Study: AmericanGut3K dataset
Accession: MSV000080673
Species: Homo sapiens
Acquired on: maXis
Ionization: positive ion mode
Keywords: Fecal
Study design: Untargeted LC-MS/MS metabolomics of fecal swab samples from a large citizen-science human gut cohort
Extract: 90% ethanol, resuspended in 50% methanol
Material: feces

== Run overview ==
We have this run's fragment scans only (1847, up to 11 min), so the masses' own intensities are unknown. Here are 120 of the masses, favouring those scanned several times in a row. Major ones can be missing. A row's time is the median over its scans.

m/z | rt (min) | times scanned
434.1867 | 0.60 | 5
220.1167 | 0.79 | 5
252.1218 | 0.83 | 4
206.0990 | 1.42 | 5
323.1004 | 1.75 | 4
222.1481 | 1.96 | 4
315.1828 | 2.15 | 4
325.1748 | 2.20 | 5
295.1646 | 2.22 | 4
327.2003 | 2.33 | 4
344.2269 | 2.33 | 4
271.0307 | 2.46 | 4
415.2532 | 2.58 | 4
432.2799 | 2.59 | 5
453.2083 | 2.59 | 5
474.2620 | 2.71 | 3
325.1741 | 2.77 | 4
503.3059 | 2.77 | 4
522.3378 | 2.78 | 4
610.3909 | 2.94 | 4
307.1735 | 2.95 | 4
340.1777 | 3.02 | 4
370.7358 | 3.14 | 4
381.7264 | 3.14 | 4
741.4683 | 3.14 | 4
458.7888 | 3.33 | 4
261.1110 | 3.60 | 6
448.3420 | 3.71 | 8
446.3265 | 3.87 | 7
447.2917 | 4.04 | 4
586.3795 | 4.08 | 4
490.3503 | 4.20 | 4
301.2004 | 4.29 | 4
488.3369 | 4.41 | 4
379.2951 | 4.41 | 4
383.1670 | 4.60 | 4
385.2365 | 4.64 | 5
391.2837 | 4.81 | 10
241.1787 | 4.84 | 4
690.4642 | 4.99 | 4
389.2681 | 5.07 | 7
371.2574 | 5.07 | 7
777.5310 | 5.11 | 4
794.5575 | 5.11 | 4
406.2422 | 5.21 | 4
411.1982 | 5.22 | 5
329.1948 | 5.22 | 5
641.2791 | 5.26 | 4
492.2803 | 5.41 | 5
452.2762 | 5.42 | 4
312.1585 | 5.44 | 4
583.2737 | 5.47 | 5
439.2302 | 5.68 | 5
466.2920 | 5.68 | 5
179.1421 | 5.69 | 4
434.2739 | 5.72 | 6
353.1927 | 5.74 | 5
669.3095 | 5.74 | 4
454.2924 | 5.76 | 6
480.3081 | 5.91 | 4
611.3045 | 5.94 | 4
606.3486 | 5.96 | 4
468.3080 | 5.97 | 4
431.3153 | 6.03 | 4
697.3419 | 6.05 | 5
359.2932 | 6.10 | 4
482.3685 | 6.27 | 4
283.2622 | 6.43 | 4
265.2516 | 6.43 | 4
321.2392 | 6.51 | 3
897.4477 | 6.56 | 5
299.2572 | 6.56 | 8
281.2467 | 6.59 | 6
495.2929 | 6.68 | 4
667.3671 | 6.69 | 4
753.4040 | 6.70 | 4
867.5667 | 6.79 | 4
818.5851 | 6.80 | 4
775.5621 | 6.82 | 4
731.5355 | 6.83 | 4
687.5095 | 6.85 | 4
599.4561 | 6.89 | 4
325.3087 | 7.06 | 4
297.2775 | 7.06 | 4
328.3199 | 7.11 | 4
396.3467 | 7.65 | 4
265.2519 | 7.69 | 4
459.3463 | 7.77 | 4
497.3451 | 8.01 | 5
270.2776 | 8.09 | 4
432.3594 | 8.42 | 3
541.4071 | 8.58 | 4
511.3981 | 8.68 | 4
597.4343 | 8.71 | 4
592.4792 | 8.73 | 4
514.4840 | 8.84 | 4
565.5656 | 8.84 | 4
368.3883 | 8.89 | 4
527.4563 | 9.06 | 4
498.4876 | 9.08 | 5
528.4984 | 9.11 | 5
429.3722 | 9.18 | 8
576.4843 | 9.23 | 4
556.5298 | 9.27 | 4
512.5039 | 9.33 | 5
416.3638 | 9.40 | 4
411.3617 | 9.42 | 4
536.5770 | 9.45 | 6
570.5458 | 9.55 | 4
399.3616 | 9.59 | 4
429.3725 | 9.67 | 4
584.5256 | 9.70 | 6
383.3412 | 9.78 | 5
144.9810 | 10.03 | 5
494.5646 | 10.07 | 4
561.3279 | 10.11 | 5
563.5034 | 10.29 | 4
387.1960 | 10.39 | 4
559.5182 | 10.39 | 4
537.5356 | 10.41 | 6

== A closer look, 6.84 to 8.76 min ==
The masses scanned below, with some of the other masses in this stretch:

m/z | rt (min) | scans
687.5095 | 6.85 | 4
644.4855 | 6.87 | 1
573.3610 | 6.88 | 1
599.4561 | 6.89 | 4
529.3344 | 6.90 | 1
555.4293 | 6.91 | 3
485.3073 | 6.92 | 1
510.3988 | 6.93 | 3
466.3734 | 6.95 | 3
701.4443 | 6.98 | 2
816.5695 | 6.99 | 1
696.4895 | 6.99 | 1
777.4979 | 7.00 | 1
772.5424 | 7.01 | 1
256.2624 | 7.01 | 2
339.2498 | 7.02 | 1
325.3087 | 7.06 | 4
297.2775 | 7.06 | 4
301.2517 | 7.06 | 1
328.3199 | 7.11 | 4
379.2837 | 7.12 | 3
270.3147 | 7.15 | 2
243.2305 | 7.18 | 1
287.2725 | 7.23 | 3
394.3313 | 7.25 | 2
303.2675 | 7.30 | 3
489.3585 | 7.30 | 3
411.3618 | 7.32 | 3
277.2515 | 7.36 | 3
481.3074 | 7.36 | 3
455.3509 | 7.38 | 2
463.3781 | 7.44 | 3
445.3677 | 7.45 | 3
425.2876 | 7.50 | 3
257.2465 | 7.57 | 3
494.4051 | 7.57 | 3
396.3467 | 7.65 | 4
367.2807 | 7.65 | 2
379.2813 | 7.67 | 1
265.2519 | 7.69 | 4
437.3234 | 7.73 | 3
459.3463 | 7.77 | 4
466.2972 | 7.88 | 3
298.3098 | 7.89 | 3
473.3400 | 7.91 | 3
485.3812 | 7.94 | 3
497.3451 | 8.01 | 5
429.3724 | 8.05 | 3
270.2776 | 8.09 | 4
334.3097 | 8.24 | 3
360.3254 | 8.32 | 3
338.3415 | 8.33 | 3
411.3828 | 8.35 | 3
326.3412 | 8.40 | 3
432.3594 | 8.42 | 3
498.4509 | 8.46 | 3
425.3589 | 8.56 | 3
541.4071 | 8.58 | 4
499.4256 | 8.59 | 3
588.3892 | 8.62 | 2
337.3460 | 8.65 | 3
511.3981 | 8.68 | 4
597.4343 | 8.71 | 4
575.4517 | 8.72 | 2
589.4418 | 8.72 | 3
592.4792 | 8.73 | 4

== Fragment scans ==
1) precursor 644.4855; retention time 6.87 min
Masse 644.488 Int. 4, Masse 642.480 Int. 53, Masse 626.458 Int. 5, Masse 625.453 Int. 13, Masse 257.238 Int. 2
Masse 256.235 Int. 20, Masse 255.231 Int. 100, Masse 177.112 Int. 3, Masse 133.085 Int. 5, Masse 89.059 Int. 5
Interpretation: Best ion formula, uncertain: C34H71KNO7+. This ion alone may not settle the call.
Peak assignments:
  644.488 precursor
  255.231 C16H31O2+

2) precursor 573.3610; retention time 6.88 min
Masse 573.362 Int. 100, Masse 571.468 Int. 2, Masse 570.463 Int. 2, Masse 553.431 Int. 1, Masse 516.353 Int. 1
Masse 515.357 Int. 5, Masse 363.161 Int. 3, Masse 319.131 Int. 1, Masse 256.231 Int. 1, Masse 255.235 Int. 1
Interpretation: Composition C28H54NaO10+; not identified further. This scan alone may not settle the call.

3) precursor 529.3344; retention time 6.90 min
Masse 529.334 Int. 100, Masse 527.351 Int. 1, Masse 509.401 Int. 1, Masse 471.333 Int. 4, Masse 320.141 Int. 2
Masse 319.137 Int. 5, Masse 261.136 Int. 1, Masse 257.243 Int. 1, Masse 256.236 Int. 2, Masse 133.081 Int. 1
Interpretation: Composition C26H50NaO9+; not identified further. This scan alone may not settle the call.

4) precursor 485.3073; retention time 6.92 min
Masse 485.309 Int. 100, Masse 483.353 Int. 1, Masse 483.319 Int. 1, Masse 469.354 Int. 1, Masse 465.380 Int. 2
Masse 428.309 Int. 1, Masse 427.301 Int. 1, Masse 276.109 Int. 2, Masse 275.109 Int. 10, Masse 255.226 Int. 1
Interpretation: Likely formula C24H46O8 ([M+Na]+, ion C24H46NaO8+). This scan alone may not settle the call.
Possible structures for C24H46O8 [M+Na]+ (probability):
  CCCCCCCCCCCCCC(=O)OCCOCCOCCOCCOCC(=O)O (in silico), p=17%
  other, p=83%

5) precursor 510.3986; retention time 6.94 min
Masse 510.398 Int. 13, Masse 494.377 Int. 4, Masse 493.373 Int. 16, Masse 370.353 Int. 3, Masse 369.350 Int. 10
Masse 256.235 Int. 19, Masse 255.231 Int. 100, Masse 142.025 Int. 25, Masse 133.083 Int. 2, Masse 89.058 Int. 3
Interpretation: Tentatively CCCCCCCCCCCCCC(=O)OCCOCCOCCOCCOCCOCCO or a related isomer (C26H52O8, [M+NH4]+). Class: Fatty Acyls.
Peak assignments:
  510.398 precursor
  493.373 C26H53O8+ (NH3 lost)
  255.231 C16H31O2+

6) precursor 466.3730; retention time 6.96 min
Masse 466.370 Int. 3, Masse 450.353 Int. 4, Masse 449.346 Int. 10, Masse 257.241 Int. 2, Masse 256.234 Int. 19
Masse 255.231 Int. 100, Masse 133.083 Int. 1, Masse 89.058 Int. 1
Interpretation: Tentatively CCCCCCCCCCCCCC(=O)OCCOCCOCCOCCOCCO or a related isomer (C24H48O7, [M+NH4]+). Class: Fatty Acyls.
Peak assignments:
  466.370 precursor
  449.346 C24H49O7+ (NH3 lost)
  255.231 C16H31O2+

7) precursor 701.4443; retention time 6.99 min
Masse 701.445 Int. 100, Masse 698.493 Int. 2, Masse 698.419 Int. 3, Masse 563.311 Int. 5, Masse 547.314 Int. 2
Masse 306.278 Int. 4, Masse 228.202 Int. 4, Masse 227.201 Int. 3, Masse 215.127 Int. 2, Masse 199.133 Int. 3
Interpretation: Best ion formula, uncertain: C35H66NaO12+. This ion alone may not settle the call.

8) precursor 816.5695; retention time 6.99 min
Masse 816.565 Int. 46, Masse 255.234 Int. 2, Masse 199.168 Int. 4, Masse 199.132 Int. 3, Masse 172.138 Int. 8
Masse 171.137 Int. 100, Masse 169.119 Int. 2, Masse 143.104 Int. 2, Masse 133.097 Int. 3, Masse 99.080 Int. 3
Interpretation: Best ion formula, uncertain: C40H82NO15+.
Peak assignments:
  816.565 precursor
  199.168 C12H23O2+
  171.137 C10H19O2+

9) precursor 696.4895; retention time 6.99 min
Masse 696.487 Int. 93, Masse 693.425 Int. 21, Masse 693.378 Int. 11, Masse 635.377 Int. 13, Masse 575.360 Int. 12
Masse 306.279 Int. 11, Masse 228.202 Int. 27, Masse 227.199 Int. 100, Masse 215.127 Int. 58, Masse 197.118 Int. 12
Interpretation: Likely formula C35H66O12 ([M+NH4]+, ion C35H70NO12+).
Possible structures for C35H66O12 [M+NH4]+ (probability):
  CCCCCCCCCCCC(=O)OCCOCCOCCOCCOCCOCCOCCOC(=O)CCCCCCCC(=O)O (in silico), p=16%
  other, p=84%
Peak assignments:
  696.487 precursor
  306.279 C20H36NO+
  227.199 C14H27O2+
  215.127 C11H19O4+

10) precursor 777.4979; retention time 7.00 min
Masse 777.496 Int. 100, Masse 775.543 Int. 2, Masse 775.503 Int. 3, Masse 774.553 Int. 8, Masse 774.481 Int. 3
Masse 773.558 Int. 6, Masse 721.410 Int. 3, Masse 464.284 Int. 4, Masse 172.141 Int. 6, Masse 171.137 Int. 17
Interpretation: Best ion formula, uncertain: C38H74NaO14+. This scan alone may not settle the call.

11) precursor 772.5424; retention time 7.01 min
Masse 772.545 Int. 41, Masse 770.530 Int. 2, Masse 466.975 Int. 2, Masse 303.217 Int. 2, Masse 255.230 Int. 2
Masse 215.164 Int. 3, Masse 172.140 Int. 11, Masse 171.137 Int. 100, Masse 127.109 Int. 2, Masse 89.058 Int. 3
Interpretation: [M+NH4]+ of C38H74O14, probably CCCCCCCC(=O)OCCOCCOCCOCCOCCOCCOCCOCCOCCOCCOCCOC(=O)CCCCCCC. Class: Glycerolipids.
Possible structures for C38H74O14 [M+NH4]+ (probability):
  CCCCCCCC(=O)OCCOCCOCCOCCOCCOCCOCCOCCOCCOCCOCCOC(=O)CCCCCCC, p=70%
  CCCCCCCC(=O)OCCOCCOCCOCCOCCOCCOCCOCCOCCOCCOCCOC(=O)C(CC)CCCC, p=6%
  CCCCC(CC)C(=O)OCCOCCOCCOCCOCCOCCOCCOCCOCCOCCOCCOC(=O)C(CC)CCCC, p=4%
  other, p=20%
Peak assignments:
  171.137 C10H19O2+ (*CCOC(=O)CCCCCCC)

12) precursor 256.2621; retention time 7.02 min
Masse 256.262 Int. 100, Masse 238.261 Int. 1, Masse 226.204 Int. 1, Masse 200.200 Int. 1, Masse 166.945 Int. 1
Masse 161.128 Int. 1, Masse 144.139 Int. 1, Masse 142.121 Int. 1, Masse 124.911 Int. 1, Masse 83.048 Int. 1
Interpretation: Composition C16H34NO+; not identified further. This scan alone may not settle the call.

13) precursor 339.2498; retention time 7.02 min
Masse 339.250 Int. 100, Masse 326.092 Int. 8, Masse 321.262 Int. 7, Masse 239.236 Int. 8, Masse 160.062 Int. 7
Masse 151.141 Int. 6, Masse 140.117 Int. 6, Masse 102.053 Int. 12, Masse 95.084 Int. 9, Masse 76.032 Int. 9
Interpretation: Best ion formula, uncertain: C20H35O4+. This scan alone may not settle the call.

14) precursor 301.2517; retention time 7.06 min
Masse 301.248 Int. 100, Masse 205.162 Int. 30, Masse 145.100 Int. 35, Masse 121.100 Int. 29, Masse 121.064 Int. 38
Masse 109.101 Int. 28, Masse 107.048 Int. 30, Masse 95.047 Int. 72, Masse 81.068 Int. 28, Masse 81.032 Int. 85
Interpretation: Best ion formula, uncertain: C21H33O+.
Peak assignments:
  301.248 precursor
  145.100 C11H13+
  121.100 C9H13+
  121.064 C8H9O+
  109.101 C8H13+
  107.048 C7H7O+
  81.068 C6H9+
  81.032 C5H5O+

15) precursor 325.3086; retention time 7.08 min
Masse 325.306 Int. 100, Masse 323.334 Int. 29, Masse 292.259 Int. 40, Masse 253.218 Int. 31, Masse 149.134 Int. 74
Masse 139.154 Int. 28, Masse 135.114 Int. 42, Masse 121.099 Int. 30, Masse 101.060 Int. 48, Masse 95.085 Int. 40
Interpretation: Best ion formula, uncertain: C21H41O2+. This scan alone may not settle the call. Some main peaks are unassigned, so the spectrum may be mixed.

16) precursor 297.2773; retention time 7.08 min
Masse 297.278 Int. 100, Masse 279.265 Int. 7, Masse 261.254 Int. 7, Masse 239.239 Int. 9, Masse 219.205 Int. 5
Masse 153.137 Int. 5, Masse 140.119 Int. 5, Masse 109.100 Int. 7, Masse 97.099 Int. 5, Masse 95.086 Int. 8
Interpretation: Composition C19H37O2+; not identified further.

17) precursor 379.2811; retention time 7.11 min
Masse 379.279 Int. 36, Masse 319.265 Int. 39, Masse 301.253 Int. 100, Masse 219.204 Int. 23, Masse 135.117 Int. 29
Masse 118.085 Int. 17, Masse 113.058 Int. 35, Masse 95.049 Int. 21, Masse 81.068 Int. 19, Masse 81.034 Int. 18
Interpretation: Likely formula C23H38O4 ([M+H]+, ion C23H39O4+).
Possible structures for C23H38O4 [M+H]+ (probability):
  Persenone A, CCCCCC=CCC=CCCCCCC=CC(=O)CC(O)COC(C)=O, p=51%
  other, p=49%
Peak assignments:
  379.279 precursor
  301.253 C21H33O+ (C2H6O3 lost)
  135.117 C10H15+
  113.058 C6H9O2+
  95.049 C6H7O+
  81.068 C6H9+

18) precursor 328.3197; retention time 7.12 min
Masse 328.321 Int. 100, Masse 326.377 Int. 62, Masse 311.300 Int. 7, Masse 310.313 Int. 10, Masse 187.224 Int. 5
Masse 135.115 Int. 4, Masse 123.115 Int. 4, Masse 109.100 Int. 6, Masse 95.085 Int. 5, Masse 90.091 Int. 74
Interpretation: Likely formula C20H41NO2 ([M+H]+, ion C20H42NO2+).
Peak assignments:
  328.321 precursor
  135.115 C10H15+
  123.115 C9H15+
  109.100 C8H13+
  95.085 C7H11+
  90.091 C4H12NO+

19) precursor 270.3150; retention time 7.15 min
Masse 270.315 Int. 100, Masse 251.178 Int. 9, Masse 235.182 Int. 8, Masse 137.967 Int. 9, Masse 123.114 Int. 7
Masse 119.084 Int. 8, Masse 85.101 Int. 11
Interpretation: Composition C18H40N+; not identified further.

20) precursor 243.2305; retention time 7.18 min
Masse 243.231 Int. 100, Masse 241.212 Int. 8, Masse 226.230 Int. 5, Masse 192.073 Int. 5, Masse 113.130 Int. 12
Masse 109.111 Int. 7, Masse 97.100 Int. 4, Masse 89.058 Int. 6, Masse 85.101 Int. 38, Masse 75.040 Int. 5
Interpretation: Likely formula C15H30O2 ([M+H]+, ion C15H31O2+).
Possible structures for C15H30O2 [M+H]+ (probability):
  4,6,8-trimethylundecan-2-yl formate, CCCC(C)CC(C)CC(C)CC(C)OC=O, p=16%
  other, p=84%
Peak assignments:
  243.231 precursor
  97.100 C7H13+
  85.101 C6H13+

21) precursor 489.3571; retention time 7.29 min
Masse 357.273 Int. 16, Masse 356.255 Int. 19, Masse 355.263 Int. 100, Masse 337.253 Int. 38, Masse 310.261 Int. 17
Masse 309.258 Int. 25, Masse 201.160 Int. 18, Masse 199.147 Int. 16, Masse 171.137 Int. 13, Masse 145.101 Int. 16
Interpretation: Composition C30H49O5+; not identified further. Class: Steroids and steroid derivatives.
Possible structures for C30H48O5 [M+H]+ (probability):
  COC(=O)CCC(C)C1CCC2C3CC(OC4CCCCO4)C4CC(=O)CCC4(C)C3CCC12C, p=15%
  COC(=O)CCC(C)C1CCC2C3C(=O)CC4CC(OC5CCCCO5)CCC4(C)C3CCC12C, p=14%
  COC(=O)CCC(C)C1CCC2C3CCC4CC(=O)CCC4(C)C3CC(OC3CCCCO3)C12C, p=3%
  other, p=68%
Peak assignments:
  355.263 C24H35O2+
  309.258 C23H33+
  199.147 C15H19+
  171.137 C10H19O2+
  145.101 C11H13+

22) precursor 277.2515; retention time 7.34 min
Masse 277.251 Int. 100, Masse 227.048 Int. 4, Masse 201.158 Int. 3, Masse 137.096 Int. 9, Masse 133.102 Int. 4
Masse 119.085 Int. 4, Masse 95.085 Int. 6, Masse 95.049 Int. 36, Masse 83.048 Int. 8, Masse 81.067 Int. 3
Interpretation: Composition C19H33O+; not identified further.
Peak assignments:
  277.251 precursor
  137.096 C9H13O+
  119.085 C9H11+
  95.085 C7H11+
  95.049 C6H7O+
  83.048 C5H7O+

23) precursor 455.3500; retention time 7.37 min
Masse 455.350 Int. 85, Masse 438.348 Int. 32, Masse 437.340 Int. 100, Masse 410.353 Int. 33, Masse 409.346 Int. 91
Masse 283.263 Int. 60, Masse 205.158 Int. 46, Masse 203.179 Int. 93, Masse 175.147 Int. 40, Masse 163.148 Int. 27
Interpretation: Likely formula C30H46O3 ([M+H]+, ion C30H47O3+).
Possible structures (probability):
  Maslinic acid, CC1(C)CCC2(C(=O)O)CCC3(C)C(=CCC4C5(C)CC(O)C(O)C(C)(C)C5CCC43C)C2C1 as [M+H-H2O]+, p=17%
  Hederagenin, CC1(C)CCC2(C(=O)O)CCC3(C)C(=CCC4C5(C)CCC(O)C(C)(CO)C5CCC43C)C2C1 as [M+H-H2O]+, p=12%
  oleanonic acid, CC1(C)CCC2(C(=O)O)CCC3(C)C(=CCC4C5(C)CCC(=O)C(C)(C)C5CCC43C)C2C1 as [M+H]+, p=10%
  C=C(C)C1CCC2(C)C(CC=C3C4CC(C)(C)CCC4(C(=O)O)CCC32C)C1(C)CCC=O as [M+H]+, p=7%
  Ursonic acid, CC1CCC2(C(=O)O)CCC3(C)C(=CCC4C5(C)CCC(=O)C(C)(C)C5CCC43C)C2C1C as [M+H]+, p=7%
  other, p=47%
Peak assignments:
  455.350 precursor
  437.340 C30H45O2+ (H2O lost)
  409.346 C29H45O+ (CH2O2 lost)
  283.263 C18H35O2+
  205.158 C14H21O+
  203.179 C15H23+
  175.147 C13H19+

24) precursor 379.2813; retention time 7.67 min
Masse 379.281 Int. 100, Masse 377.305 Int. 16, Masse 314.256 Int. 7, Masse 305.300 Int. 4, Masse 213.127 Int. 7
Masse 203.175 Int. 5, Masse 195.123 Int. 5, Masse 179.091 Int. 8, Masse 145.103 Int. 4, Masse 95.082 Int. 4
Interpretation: Unknown.

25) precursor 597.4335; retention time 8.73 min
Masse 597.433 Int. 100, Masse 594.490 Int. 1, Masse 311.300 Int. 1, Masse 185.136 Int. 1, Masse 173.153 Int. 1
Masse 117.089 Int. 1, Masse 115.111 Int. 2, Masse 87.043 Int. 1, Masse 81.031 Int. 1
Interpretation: Composition C32H62NaO8+; not identified further. This ion alone may not settle the call.
Peak assignments:
  597.433 precursor
  173.153 C10H21O2+
  115.111 C7H15O+
  87.043 C4H7O2+
  81.031 C3H6NaO+

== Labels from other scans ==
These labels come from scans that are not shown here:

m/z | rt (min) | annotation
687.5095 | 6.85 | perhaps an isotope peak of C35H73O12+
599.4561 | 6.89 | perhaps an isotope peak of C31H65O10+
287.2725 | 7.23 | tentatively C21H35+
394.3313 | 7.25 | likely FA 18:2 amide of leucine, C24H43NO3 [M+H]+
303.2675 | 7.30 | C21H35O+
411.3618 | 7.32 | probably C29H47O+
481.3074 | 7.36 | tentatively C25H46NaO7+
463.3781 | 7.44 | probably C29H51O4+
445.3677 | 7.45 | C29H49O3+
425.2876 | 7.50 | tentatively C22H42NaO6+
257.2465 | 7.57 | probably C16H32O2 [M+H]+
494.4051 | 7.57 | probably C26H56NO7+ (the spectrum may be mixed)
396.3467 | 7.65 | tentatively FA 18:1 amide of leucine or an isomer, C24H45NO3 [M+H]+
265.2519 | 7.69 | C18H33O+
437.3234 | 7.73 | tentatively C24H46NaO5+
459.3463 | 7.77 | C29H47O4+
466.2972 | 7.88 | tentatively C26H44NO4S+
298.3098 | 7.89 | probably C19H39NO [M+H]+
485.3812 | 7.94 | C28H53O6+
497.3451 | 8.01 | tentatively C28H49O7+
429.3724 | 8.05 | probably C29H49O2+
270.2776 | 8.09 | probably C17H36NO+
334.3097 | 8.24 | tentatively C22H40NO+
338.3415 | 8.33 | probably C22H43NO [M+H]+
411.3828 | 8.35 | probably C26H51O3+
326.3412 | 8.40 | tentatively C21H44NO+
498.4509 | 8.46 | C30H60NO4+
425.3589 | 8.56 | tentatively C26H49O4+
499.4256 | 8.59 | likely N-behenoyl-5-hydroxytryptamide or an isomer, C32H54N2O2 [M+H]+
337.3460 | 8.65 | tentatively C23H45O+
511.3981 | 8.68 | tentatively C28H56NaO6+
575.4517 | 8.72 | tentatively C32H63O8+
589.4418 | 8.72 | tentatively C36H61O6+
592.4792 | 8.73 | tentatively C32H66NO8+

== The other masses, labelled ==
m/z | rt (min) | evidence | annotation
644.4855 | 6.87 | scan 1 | tentatively C34H71KNO7+
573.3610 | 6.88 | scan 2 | probably C28H54NaO10+
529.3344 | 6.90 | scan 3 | probably C26H50NaO9+
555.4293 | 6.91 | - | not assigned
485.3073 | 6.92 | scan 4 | probably C24H46O8 [M+Na]+
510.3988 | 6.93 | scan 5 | tentatively CCCCCCCCCCCCCC(=O)OCCOCCOCCOCCOCCOCCO or an isomer, C26H52O8 [M+NH4]+, usually a lab contaminant
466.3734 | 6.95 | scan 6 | tentatively CCCCCCCCCCCCCC(=O)OCCOCCOCCOCCOCCO or an isomer, C24H48O7 [M+NH4]+, usually a lab contaminant
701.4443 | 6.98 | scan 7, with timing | probably [M+Na]+ of the molecule that gives 696.4895 (C35H66O12)
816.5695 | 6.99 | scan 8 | tentatively C40H82NO15+
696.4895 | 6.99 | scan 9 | probably C35H66O12 [M+NH4]+
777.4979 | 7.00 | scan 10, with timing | probably [M+Na]+ of the molecule that gives 772.5424 (C38H74O14), usually a lab contaminant
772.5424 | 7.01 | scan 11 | likely CCCCCCCC(=O)OCCOCCOCCOCCOCCOCCOCCOCCOCCOCCOCCOC(=O)CCCCCCC, C38H74O14 [M+NH4]+, usually a lab contaminant
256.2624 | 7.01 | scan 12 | probably C16H34NO+
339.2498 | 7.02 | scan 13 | tentatively C20H35O4+
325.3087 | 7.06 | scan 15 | tentatively C21H41O2+ (the spectrum may be mixed)
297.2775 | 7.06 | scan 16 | probably C19H37O2+
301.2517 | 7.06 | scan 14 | tentatively C21H33O+
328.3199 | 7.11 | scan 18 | probably C20H41NO2 [M+H]+
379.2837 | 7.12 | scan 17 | probably C23H38O4 [M+H]+
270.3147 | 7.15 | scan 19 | probably C18H40N+
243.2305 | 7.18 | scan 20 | probably C15H30O2 [M+H]+
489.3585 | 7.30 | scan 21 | C30H49O5+
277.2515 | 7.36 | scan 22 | C19H33O+
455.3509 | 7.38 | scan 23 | probably C30H46O3 [M+H]+
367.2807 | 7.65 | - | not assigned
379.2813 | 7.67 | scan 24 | not assigned
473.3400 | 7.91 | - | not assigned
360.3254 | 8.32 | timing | probably [M+Na]+ of the molecule that gives 338.3415 (C22H43NO)
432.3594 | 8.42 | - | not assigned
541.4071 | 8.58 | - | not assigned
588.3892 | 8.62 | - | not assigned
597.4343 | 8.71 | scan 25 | probably C32H62NaO8+

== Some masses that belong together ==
- At 6.99 min, 2 masses probably come from one molecule, C35H66O12: 696.4895 [M+NH4]+ and 701.4443 [M+Na]+.
- At 7.01 min, 2 masses probably come from one molecule, likely CCCCCCCC(=O)OCCOCCOCCOCCOCCOCCOCCOCCOCCOCCOCCOC(=O)CCCCCCC (C38H74O14), usually a lab contaminant: 772.5424 [M+NH4]+ and 777.4979 [M+Na]+.
- At 8.33 min, 2 masses probably come from one molecule, C22H43NO: 338.3415 [M+H]+ and 360.3254 [M+Na]+.